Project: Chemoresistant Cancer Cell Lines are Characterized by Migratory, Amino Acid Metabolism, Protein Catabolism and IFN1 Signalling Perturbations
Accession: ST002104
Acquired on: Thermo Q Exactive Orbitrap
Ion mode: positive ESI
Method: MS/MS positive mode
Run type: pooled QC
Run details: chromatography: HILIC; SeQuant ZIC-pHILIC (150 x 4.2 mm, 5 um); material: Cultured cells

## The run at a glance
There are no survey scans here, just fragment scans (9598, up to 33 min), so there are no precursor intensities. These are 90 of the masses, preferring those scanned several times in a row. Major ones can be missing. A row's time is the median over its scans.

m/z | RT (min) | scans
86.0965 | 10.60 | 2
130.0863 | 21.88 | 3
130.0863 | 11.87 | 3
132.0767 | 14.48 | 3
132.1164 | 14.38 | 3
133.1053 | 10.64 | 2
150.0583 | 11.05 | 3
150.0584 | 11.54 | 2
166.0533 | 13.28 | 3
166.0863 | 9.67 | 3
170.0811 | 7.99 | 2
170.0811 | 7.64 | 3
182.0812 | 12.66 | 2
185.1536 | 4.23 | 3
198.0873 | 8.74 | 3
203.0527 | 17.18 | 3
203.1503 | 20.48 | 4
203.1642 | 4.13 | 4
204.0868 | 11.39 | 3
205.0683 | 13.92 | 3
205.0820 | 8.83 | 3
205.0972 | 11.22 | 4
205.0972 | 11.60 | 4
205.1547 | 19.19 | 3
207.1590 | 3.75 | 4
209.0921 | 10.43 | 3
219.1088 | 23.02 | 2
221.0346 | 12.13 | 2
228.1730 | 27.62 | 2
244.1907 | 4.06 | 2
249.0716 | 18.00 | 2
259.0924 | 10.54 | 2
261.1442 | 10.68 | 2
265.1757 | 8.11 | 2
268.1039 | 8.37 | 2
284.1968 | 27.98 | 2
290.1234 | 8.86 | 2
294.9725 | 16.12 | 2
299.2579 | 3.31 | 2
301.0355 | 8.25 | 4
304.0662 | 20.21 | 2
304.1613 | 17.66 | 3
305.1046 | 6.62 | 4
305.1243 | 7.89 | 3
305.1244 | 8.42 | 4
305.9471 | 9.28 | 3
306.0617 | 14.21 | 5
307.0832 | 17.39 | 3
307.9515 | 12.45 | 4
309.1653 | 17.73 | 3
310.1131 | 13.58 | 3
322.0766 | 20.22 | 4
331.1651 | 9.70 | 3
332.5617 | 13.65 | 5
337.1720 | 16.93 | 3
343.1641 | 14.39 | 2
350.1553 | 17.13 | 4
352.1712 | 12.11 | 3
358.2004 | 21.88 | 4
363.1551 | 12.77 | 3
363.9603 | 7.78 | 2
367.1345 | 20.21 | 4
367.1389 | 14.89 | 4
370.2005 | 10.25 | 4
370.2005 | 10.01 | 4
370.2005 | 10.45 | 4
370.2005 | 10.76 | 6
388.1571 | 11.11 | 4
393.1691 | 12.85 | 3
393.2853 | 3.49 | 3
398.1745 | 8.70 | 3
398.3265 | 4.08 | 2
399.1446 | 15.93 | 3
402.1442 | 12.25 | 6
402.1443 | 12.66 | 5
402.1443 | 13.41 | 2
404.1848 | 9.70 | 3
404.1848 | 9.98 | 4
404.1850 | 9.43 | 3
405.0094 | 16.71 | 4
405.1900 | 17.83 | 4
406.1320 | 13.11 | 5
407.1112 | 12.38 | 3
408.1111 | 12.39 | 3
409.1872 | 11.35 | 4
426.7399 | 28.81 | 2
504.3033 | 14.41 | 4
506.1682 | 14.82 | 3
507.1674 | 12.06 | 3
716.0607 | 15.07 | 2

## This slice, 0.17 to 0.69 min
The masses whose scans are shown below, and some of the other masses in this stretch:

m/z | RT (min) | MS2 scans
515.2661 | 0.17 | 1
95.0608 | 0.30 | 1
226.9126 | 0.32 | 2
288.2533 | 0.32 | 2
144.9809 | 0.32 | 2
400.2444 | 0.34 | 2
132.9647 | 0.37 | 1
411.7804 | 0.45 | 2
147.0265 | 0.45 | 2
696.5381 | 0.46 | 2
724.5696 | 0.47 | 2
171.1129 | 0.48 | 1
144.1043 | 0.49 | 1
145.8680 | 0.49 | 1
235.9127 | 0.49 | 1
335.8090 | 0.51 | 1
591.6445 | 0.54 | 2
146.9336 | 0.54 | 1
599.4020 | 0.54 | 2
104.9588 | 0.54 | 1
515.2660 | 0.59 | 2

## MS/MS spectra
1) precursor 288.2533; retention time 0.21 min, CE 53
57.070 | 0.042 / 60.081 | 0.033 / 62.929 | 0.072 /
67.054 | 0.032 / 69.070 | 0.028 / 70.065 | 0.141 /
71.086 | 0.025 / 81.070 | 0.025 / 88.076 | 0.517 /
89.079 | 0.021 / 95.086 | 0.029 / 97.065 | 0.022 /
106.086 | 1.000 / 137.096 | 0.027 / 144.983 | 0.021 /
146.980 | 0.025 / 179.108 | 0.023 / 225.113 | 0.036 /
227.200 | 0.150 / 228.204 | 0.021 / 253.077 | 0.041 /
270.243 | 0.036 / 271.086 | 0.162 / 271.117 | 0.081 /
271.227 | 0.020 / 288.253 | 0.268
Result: C16H33NO3, seen as [M+H]+. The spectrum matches Lauryl diethanolamide, C(CCCCCCC)CCCC(=O)N(CCO)CCO (MSI level 2). Chain, branch and double-bond positions are not determined.
Fragment ions:
  57.070 = C4H9+
  67.054 = C5H7+
  70.065 = C4H8N+
  71.086 = C5H11+
  81.070 = C6H9+
  88.076 = C4H10NO+
  95.086 = C7H11+
  106.086 = C4H12NO2+
  227.200 = C14H27O2+ (loss of C2H7NO)
  270.243 = C16H32NO2+ (loss of H2O)
  288.253 = C16H34NO3+ precursor

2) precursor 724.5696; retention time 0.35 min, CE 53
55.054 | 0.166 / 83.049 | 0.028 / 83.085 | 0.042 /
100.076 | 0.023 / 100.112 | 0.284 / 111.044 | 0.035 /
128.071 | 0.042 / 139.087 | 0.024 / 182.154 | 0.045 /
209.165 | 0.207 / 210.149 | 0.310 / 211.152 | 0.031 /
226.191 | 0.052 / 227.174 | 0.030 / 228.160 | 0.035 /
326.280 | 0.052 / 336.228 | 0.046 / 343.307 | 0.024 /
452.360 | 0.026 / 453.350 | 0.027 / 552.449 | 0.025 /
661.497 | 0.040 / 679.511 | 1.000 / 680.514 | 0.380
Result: Fragments with one fitting formula: 100.112 C6H14N+, 55.054 C4H7+.

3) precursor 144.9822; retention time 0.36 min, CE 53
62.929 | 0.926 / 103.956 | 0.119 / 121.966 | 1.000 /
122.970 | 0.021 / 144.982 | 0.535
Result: Likely inorganic or metal-containing ion. Estimated probability 0.80.

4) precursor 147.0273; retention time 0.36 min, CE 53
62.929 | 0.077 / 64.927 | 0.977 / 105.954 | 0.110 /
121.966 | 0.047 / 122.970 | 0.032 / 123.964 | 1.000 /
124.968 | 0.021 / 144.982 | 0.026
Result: Likely inorganic or metal-containing ion. Estimated probability 0.80. The spectrum may be mixed.

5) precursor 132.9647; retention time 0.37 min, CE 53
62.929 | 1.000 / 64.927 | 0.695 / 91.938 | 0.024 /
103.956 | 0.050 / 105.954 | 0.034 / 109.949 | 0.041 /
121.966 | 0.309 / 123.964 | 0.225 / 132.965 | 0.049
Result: Likely inorganic or metal-containing ion. Estimated probability 0.80.

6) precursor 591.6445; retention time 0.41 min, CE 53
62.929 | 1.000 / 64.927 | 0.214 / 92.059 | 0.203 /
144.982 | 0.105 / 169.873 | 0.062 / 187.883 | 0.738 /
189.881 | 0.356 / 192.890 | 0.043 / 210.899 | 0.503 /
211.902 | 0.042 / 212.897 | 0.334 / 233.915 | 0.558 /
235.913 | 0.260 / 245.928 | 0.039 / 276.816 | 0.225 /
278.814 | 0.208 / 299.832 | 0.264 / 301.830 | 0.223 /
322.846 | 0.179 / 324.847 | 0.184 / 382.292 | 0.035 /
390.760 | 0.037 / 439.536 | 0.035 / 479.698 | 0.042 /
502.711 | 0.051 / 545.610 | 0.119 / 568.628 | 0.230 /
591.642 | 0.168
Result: Likely inorganic or metal-containing ion. Estimated probability 0.80.

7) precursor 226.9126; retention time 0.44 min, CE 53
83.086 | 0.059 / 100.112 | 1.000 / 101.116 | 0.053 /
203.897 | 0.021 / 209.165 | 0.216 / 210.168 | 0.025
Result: No confident match or formula. The spectrum may be mixed.

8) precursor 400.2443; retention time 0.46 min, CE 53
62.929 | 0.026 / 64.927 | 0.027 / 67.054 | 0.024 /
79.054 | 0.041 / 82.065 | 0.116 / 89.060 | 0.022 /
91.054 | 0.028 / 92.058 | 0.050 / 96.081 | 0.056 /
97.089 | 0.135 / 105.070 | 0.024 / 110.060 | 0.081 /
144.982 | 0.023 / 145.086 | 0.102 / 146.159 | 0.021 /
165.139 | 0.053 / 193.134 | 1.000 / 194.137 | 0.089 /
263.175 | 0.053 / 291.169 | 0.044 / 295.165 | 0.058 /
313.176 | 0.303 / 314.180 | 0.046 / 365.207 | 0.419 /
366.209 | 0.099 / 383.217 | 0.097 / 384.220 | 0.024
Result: Likely formula C19H30N2O6 ([M+NH4]+, ion C19H34N3O6+). Estimated probability 0.85.
Fragment ions:
  79.054 = C6H7+
  82.065 = C5H8N+
  96.081 = C6H10N+
  110.060 = C6H8NO+
  145.086 = C7H13O3+
  165.139 = C10H17N2+
  193.134 = C11H17N2O+
  263.175 = C15H23N2O2+
  295.165 = C15H23N2O4+
  313.176 = C15H25N2O5+ (loss of C4H9NO)
  365.207 = C19H29N2O5+ (loss of H2O + NH3)
  383.217 = C19H31N2O6+ (loss of NH3)

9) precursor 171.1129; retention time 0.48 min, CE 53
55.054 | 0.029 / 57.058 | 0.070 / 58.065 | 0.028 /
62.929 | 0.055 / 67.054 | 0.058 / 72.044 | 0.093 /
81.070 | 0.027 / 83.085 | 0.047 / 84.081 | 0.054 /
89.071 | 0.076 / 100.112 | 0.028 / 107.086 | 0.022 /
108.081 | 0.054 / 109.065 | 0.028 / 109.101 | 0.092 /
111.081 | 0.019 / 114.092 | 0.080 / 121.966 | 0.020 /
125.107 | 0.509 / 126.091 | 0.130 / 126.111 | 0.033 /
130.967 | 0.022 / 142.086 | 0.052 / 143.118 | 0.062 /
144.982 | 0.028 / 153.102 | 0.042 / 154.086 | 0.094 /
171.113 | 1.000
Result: The ion is C8H15N2O2+. Estimated probability 0.99.
Fragment ions:
  55.054 = C4H7+
  58.065 = C3H8N+
  67.054 = C5H7+
  72.044 = C3H6NO+ (loss of C5H9NO)
  81.070 = C6H9+ (loss of C2H6N2O2)
  83.085 = C6H11+ (loss of C2H4N2O2)
  84.081 = C5H10N+ (loss of C3H5NO2)
  89.071 = C3H9N2O+ (loss of C5H6O)
  100.112 = C6H14N+ (loss of C2HNO2)
  108.081 = C7H10N+ (loss of CH5NO2)
  109.065 = C7H9O+ (loss of CH6N2O)
  114.092 = C6H12NO+ (loss of C2H3NO)
  125.107 = C7H13N2+ (loss of CH2O2)
  126.091 = C7H12NO+ (loss of CH3NO)
  142.086 = C7H12NO2+ (loss of CH3N)
  143.118 = C7H15N2O+ (loss of CO)
  153.102 = C8H13N2O+ (loss of H2O)
  154.086 = C8H12NO2+ (loss of NH3)
  171.113 = C8H15N2O2+ precursor

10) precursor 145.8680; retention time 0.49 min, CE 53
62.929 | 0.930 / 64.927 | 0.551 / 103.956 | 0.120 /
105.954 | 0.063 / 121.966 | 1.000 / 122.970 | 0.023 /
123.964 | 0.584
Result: Likely inorganic or metal-containing ion. Estimated probability 0.65. The spectrum may be mixed.

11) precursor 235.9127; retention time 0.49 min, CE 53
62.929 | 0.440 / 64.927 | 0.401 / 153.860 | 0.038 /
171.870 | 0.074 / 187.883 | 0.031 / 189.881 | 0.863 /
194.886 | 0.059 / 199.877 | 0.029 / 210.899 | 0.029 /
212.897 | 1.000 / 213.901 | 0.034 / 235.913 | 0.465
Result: Likely inorganic or metal-containing ion. Estimated probability 0.80.

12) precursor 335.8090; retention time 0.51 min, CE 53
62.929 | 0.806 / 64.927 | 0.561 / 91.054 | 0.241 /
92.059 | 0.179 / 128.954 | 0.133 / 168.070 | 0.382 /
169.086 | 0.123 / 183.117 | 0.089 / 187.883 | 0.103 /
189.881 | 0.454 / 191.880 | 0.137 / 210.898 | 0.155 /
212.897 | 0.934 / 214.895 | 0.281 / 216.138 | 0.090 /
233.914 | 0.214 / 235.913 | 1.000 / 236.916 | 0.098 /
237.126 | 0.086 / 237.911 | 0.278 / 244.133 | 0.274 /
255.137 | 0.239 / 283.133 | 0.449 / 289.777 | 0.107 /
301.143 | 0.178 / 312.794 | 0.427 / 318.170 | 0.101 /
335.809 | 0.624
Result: Likely inorganic or metal-containing ion. Estimated probability 0.80.

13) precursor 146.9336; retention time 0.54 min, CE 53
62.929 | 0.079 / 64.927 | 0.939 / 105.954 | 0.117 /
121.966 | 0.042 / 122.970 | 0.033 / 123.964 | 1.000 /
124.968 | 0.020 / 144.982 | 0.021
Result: Likely inorganic or metal-containing ion. Estimated probability 0.80. The spectrum may be mixed.

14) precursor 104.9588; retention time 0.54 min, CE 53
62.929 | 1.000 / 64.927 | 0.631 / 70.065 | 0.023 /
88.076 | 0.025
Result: Likely inorganic or metal-containing ion. Estimated probability 0.80.

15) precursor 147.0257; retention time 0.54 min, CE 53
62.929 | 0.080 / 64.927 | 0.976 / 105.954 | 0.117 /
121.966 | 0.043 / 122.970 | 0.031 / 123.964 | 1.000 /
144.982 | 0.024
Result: Likely inorganic or metal-containing ion. Estimated probability 0.80. The spectrum may be mixed.

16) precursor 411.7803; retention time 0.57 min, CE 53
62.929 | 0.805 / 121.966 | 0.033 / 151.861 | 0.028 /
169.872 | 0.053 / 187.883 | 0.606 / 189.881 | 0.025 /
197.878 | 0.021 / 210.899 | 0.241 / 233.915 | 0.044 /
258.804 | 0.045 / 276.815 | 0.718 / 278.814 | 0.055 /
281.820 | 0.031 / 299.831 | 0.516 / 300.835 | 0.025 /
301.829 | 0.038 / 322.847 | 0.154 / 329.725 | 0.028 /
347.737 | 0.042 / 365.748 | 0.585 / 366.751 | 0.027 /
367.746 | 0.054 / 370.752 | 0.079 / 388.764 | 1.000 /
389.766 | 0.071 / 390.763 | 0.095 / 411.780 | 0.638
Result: Likely inorganic or metal-containing ion. Estimated probability 0.80.

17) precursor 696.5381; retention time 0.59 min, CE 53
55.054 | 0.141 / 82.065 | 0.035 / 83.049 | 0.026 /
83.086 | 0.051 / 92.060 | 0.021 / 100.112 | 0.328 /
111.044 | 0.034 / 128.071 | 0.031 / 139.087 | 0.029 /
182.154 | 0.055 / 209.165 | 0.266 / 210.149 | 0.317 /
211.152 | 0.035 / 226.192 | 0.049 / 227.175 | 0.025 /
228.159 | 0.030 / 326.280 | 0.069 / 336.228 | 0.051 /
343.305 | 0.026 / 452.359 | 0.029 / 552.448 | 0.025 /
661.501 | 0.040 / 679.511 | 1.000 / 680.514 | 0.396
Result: [M+NH4]+ of C36H66N6O6; a weak lead is O=C1CCCCC(=O)NCCCCCCNC(=O)CCCCC(=O)NCCCCCCNC(=O)CCCCC(=O)NCCCCCCN1 or something close to it. Estimated probability 0.51.
Fragment ions:
  55.054 = C4H7+
  83.086 = C6H11+
  100.112 = C6H14N+
  182.154 = C11H20NO+
  209.165 = C12H21N2O+
  210.149 = C12H20NO2+
  226.192 = C12H24N3O+
  326.280 = C18H36N3O2+
  679.511 = C36H67N6O6+ (loss of NH3)
Ranked candidates for C36H66N6O6 [M+NH4]+:
  O=C1CCCCC(=O)NCCCCCCNC(=O)CCCCC(=O)NCCCCCCNC(=O)CCCCC(=O)NCCCCCCN1: 0.36
  something else: 0.64

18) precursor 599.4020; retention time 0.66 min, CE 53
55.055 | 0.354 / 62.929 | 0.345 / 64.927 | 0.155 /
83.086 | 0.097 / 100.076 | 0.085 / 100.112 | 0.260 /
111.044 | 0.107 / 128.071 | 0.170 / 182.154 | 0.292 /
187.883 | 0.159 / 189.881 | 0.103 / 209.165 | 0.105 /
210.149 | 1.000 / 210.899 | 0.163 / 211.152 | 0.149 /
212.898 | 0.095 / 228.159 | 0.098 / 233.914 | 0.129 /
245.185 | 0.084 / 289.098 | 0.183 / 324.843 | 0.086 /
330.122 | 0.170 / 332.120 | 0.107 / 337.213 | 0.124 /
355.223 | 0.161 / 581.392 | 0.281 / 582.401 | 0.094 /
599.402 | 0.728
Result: Neutral losses: H2O to 581.392. Fragments with one fitting formula: 128.071 C6H10NO2+, 111.044 C6H7O2+, 100.112 C6H14N+, 100.076 C5H10NO+, 83.086 C6H11+, 55.055 C4H7+.

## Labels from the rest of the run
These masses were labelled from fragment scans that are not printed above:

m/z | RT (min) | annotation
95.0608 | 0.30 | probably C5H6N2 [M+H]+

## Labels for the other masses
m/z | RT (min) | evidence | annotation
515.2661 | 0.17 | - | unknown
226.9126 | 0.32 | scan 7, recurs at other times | unknown (perhaps background, or a peak's tail)
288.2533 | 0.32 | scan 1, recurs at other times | putatively Lauryl diethanolamide or an isomer, C16H33NO3 [M+H]+, usually a lab contaminant (perhaps background, or a peak's tail)
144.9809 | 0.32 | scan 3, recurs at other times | probably an inorganic or metal-containing ion (perhaps background, or a peak's tail)
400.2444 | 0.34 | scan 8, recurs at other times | probably C19H30N2O6 [M+NH4]+ (perhaps background, or a peak's tail)
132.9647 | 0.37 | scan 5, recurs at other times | probably an inorganic or metal-containing ion (perhaps background, or a peak's tail)
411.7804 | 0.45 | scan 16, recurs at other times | probably an inorganic or metal-containing ion (perhaps background, or a peak's tail)
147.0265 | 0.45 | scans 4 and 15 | probably an inorganic or metal-containing ion
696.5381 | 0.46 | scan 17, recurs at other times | tentatively O=C1CCCCC(=O)NCCCCCCNC(=O)CCCCC(=O)NCCCCCCNC(=O)CCCCC(=O)NCCCCCCN1 or an isomer, C36H66N6O6 [M+NH4]+, usually a lab contaminant (perhaps background, or a peak's tail)
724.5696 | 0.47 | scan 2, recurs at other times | unknown (perhaps background, or a peak's tail)
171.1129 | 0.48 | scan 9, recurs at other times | C8H15N2O2+ (perhaps background, or a peak's tail)
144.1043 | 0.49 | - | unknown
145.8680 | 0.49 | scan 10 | probably an inorganic or metal-containing ion
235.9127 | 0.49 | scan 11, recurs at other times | probably an inorganic or metal-containing ion (perhaps background, or a peak's tail)
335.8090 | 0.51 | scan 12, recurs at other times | probably an inorganic or metal-containing ion (perhaps background, or a peak's tail)
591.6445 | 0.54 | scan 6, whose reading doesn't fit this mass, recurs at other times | unknown (perhaps background, or a peak's tail)
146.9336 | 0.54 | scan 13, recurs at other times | probably an inorganic or metal-containing ion (perhaps background, or a peak's tail)
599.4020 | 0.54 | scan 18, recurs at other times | unknown (perhaps background, or a peak's tail)
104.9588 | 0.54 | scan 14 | probably an inorganic or metal-containing ion
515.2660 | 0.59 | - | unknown